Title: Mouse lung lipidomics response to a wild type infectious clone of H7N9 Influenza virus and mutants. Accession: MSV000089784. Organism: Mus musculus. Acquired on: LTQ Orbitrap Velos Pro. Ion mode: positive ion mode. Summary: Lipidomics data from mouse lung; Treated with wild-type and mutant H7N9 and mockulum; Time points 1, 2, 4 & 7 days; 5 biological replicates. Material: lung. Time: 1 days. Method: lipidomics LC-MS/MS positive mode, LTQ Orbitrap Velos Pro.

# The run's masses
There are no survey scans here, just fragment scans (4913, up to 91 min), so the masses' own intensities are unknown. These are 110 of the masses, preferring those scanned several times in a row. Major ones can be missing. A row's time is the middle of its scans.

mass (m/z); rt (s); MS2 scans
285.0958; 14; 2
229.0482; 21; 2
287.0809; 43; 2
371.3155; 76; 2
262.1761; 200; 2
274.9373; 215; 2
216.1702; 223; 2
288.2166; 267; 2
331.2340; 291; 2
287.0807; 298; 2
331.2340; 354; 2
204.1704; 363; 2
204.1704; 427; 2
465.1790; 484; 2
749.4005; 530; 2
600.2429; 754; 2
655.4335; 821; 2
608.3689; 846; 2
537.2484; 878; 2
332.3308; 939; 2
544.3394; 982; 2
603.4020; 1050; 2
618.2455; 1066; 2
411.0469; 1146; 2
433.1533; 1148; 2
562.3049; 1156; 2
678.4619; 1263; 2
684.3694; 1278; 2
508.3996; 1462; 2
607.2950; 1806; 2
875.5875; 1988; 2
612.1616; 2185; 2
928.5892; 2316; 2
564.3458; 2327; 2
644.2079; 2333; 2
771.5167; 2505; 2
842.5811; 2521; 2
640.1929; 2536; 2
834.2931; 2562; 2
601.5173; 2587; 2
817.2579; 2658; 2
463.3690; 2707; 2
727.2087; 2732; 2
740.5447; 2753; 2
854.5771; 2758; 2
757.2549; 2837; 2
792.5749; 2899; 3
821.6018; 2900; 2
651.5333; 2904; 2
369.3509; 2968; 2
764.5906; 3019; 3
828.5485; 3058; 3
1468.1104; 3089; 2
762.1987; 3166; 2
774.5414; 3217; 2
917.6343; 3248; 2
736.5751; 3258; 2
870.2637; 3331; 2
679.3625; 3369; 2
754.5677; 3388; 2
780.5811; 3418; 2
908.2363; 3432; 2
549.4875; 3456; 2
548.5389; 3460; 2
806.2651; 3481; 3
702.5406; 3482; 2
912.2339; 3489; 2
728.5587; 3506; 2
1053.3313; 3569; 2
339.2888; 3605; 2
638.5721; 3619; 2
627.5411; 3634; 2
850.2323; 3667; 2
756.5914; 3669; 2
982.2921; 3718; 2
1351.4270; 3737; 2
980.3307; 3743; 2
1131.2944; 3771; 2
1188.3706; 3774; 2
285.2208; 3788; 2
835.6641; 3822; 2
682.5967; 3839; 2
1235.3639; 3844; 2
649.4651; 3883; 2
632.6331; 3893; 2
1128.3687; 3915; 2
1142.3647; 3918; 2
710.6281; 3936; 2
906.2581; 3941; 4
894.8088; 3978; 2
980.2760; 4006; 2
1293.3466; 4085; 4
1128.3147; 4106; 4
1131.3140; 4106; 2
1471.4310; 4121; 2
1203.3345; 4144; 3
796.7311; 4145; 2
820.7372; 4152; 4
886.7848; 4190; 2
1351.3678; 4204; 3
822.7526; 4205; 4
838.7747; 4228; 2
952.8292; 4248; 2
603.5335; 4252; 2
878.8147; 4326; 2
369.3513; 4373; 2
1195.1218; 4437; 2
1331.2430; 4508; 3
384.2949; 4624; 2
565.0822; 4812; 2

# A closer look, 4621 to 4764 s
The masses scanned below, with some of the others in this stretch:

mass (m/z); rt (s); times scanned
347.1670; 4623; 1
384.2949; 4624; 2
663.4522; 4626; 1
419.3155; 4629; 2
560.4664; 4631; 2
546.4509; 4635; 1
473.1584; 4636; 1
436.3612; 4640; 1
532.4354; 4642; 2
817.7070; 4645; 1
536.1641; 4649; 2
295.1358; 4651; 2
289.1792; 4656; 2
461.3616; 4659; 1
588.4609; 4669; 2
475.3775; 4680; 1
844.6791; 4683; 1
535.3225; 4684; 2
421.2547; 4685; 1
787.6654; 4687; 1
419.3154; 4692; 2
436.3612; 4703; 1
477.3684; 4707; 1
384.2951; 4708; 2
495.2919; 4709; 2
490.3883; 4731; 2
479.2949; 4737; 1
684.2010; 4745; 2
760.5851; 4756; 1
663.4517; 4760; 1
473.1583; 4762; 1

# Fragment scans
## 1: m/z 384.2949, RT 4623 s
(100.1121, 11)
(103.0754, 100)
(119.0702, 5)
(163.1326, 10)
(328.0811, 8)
Ion C18H42NO7+, likely [M+NH4]+ of C18H38O7; structure open. Confidence 0.92. Class: Organooxygen compounds.
Candidates for C18H38O7 [M+NH4]+, with the chance of each:
CCCCOCCOCCOCOCOCCOCCOCCCC (in silico) (0.21)
not listed (0.79)
Peaks:
m/z 103.0754 C5H11O2+
m/z 119.0702 C5H11O3+
m/z 163.1326 C8H19O3+

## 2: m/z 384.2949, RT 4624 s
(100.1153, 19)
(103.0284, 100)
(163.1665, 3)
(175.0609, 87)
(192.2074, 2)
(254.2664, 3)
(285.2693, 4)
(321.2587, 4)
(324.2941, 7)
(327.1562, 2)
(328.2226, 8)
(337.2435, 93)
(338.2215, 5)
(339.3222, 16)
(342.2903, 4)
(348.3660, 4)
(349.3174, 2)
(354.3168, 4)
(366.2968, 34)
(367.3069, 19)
Composition C18H42NO7+; not identified further. A better scan would help confirm this. Some main peaks are unassigned, so the spectrum may be mixed.

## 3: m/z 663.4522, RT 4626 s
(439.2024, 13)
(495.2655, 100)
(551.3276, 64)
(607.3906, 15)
[M+H]+ of C42H63O4P, probably Tris(2,4-di-tert-butylphenyl)phosphate, CC(C)(C)c1ccc(OP(=O)(Oc2ccc(C(C)(C)C)cc2C(C)(C)C)Oc2ccc(C(C)(C)C)cc2C(C)(C)C)c(C(C)(C)C)c1. Confidence 0.80. Class: Organic phosphoric acids and derivatives.
Candidates for C42H63O4P [M+H]+, with the chance of each:
Tris(2,4-di-tert-butylphenyl)phosphate, CC(C)(C)c1ccc(OP(=O)(Oc2ccc(C(C)(C)C)cc2C(C)(C)C)Oc2ccc(C(C)(C)C)cc2C(C)(C)C)c(C(C)(C)C)c1 (0.80)
tris(3,5-ditert-butylphenyl) phosphate, CC(C)(C)c1cc(OP(=O)(Oc2cc(C(C)(C)C)cc(C(C)(C)C)c2)Oc2cc(C(C)(C)C)cc(C(C)(C)C)c2)cc(C(C)(C)C)c1 (0.04)
not listed (0.16)
Peaks:
m/z 439.2024 C26H32O4P+
m/z 495.2655 C30H40O4P+
m/z 551.3276 C34H48O4P+
m/z 607.3906 C38H56O4P+ (loss of C4H8)

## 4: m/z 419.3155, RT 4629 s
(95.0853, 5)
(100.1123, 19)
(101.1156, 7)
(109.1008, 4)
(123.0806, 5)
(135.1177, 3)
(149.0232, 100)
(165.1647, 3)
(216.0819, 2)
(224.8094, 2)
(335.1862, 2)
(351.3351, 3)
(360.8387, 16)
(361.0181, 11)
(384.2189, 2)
Ion C26H43O4+, likely [M+H]+ of C26H42O4; structure open. Confidence 0.97. Class: Benzene and substituted derivatives.
Peaks:
m/z 95.0853 C7H11+
m/z 123.0806 C8H11O+
m/z 149.0232 C8H5O3+

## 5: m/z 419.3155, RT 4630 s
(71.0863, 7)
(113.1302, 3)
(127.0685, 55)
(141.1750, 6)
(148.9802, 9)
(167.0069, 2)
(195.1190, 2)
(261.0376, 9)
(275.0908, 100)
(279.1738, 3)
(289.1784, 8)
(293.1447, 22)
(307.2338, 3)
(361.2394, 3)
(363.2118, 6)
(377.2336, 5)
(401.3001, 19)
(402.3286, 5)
Tentative composition C26H43O4+. Some main peaks are unassigned, so the spectrum may be mixed.

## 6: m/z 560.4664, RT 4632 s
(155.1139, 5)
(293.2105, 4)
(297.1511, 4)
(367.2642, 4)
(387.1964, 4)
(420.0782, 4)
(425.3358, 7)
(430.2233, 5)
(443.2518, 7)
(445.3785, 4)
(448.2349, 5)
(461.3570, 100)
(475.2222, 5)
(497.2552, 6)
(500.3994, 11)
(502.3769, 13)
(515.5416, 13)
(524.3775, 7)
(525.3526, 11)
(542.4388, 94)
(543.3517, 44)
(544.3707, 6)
Tentative composition C35H62NO4+. A better scan would help confirm this. Some main peaks are unassigned, so the spectrum may be mixed.

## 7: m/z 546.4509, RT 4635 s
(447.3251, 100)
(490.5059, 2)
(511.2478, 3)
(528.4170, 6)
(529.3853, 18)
Tentative composition C34H60NO4+. A better scan would help confirm this. Some main peaks are unassigned, so the spectrum may be mixed.

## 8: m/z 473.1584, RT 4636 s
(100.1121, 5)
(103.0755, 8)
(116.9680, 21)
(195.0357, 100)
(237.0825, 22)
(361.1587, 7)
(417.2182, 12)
Small ions: 103.0755 C5H11O2+, 100.1121 C6H14N+. No formula scored well. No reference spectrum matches.

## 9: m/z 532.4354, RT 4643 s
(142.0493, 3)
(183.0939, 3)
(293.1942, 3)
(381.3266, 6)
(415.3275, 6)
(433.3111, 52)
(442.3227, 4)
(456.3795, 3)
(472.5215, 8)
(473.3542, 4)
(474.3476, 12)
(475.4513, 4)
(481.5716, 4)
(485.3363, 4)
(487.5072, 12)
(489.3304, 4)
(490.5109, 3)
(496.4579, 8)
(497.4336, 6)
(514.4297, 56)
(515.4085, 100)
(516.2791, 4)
Tentative composition C33H58NO4+.

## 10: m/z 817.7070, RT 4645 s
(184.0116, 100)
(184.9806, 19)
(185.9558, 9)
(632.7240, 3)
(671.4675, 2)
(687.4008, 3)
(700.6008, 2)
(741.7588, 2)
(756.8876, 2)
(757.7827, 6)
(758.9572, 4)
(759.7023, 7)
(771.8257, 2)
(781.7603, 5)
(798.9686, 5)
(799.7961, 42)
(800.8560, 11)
Tentative composition C47H96N2O6P+. The selected precursor is its M+2 isotope peak.

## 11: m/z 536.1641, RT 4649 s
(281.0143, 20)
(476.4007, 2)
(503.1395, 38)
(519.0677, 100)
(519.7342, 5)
Likely siloxane background ion. A better scan would help confirm this. Confidence 0.93.

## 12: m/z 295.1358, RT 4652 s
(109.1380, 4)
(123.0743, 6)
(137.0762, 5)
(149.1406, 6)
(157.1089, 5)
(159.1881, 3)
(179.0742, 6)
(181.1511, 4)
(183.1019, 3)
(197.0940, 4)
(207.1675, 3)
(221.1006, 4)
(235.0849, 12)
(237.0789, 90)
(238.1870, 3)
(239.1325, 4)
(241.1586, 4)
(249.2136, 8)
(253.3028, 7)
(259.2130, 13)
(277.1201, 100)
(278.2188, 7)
Likely siloxane background ion. A better scan would help confirm this. Confidence 0.93.

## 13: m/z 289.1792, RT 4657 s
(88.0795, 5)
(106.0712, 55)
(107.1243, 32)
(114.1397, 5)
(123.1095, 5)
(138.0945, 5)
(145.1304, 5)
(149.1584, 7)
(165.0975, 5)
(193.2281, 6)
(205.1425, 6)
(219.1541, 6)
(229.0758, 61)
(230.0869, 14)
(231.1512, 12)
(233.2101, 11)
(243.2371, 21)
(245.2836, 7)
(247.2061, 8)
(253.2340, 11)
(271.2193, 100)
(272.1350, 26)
Tentative composition C18H25O3+. A better scan would help confirm this. Some main peaks are unassigned, so the spectrum may be mixed.

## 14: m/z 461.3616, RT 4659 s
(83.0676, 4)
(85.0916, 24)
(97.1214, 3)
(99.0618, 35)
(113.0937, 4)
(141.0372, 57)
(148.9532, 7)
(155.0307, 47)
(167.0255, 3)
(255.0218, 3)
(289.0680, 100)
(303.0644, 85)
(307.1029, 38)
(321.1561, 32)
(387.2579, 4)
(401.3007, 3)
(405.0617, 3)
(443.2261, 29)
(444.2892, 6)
Composition C29H49O4+; not identified further. A better scan would help confirm this. Some main peaks are unassigned, so the spectrum may be mixed.

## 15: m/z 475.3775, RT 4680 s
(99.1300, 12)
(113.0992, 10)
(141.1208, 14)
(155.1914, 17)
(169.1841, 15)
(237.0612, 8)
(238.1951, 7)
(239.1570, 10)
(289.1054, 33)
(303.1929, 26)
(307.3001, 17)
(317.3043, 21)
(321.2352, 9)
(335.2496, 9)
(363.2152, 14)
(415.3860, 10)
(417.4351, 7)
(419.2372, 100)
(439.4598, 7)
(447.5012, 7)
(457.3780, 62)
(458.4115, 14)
Tentative composition C30H51O4+. Some main peaks are unassigned, so the spectrum may be mixed.

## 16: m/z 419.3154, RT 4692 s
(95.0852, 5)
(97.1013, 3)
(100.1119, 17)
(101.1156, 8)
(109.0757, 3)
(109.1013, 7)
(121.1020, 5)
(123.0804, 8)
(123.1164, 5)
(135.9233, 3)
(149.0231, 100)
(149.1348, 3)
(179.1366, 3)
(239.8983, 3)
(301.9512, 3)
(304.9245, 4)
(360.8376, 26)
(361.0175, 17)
Ion C26H43O4+, likely [M+H]+ of C26H42O4; structure open. Confidence 0.96.
Peaks:
m/z 95.0852 C7H11+
m/z 109.1013 C8H13+
m/z 121.1020 C9H13+
m/z 123.0804 C8H11O+
m/z 123.1164 C9H15+
m/z 149.0231 C8H5O3+

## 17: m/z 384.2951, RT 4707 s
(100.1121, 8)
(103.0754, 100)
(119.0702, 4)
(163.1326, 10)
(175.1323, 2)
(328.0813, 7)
Ion C18H42NO7+, likely [M+NH4]+ of C18H38O7; structure open. Confidence 0.92. Class: Organooxygen compounds.
Candidates for C18H38O7 [M+NH4]+, with the chance of each:
CCCCOCCOCCOCOCOCCOCCOCCCC (in silico) (0.21)
not listed (0.79)
Peaks:
m/z 103.0754 C5H11O2+
m/z 119.0702 C5H11O3+
m/z 163.1326 C8H19O3+

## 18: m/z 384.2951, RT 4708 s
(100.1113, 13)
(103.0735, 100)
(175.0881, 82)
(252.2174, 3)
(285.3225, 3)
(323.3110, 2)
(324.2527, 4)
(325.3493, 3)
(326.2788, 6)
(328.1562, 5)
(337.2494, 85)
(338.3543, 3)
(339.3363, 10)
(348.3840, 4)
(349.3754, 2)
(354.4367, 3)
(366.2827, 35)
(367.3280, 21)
Composition C18H42NO7+; not identified further. A better scan would help confirm this. Some main peaks are unassigned, so the spectrum may be mixed.

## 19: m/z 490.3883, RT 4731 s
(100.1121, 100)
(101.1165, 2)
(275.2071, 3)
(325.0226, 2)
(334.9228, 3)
Composition C30H52NO4+; not identified further. Confidence 0.96.
Peaks:
m/z 100.1121 C6H14N+

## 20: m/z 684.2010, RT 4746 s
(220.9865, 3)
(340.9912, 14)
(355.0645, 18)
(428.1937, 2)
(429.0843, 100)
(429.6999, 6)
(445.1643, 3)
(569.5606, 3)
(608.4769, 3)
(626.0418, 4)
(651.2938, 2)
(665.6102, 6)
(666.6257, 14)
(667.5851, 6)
Likely siloxane background ion. A better scan would help confirm this. Confidence 0.93.

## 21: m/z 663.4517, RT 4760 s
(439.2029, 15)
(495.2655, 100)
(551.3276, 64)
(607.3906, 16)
Neutral formula C42H63O4P ([M+H]+); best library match Tris(2,4-di-tert-butylphenyl)phosphate, SMILES CC(C)(C)c1ccc(OP(=O)(Oc2ccc(C(C)(C)C)cc2C(C)(C)C)Oc2ccc(C(C)(C)C)cc2C(C)(C)C)c(C(C)(C)C)c1. Class: Organic acids and derivatives / Organic phosphoric acids and derivatives.
Peaks:
m/z 439.2029 C26H32O4P+
m/z 495.2655 C30H40O4P+
m/z 551.3276 C34H48O4P+
m/z 607.3906 C38H56O4P+ (loss of C4H8)

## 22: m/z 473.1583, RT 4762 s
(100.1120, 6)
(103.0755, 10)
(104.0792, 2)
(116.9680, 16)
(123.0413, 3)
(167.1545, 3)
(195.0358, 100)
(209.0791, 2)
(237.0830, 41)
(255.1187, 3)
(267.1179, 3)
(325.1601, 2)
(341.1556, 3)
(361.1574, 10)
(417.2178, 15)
Small ions: 103.0755 C5H11O2+, 100.1120 C6H14N+. No formula scored well. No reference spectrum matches.

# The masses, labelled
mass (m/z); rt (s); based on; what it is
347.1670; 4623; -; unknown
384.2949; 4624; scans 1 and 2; probably C18H38O7 [M+NH4]+
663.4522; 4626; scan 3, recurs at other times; likely Tris(2,4-di-tert-butylphenyl)phosphate, C42H63O4P [M+H]+, usually a lab contaminant (perhaps background, or a peak's tail)
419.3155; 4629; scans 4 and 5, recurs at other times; probably C26H42O4 [M+H]+ (perhaps background, or a peak's tail)
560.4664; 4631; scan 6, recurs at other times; tentatively C35H62NO4+ (the spectrum may be mixed) (perhaps background, or a peak's tail)
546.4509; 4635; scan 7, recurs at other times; tentatively C34H60NO4+ (the spectrum may be mixed) (perhaps background, or a peak's tail)
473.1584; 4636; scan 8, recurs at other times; unknown (perhaps background, or a peak's tail)
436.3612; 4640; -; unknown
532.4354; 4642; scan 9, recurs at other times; tentatively C33H58NO4+ (perhaps background, or a peak's tail)
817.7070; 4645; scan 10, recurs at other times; perhaps an isotope peak of C47H96N2O6P+ (perhaps background, or a peak's tail)
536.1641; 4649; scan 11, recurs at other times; probably a siloxane background ion (perhaps background, or a peak's tail)
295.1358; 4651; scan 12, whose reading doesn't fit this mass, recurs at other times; unknown (perhaps background, or a peak's tail)
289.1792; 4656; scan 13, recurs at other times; tentatively C18H25O3+ (the spectrum may be mixed) (perhaps background, or a peak's tail)
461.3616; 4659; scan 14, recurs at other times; probably C29H49O4+ (the spectrum may be mixed) (perhaps background, or a peak's tail)
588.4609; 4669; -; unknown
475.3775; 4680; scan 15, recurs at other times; tentatively C30H51O4+ (the spectrum may be mixed) (perhaps background, or a peak's tail)
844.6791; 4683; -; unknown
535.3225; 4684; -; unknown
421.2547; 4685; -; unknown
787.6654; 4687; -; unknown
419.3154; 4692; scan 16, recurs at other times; probably C26H42O4 [M+H]+ (perhaps background, or a peak's tail)
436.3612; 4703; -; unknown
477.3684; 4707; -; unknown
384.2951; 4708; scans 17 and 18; probably C18H38O7 [M+NH4]+
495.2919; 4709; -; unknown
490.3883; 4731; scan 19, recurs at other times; C30H52NO4+ (perhaps background, or a peak's tail)
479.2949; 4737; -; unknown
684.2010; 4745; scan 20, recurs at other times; probably a siloxane background ion (perhaps background, or a peak's tail)
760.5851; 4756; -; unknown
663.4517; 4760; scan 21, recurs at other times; putatively Tris(2,4-di-tert-butylphenyl)phosphate, C42H63O4P [M+H]+, usually a lab contaminant (perhaps background, or a peak's tail)
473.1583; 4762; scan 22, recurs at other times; unknown (perhaps background, or a peak's tail)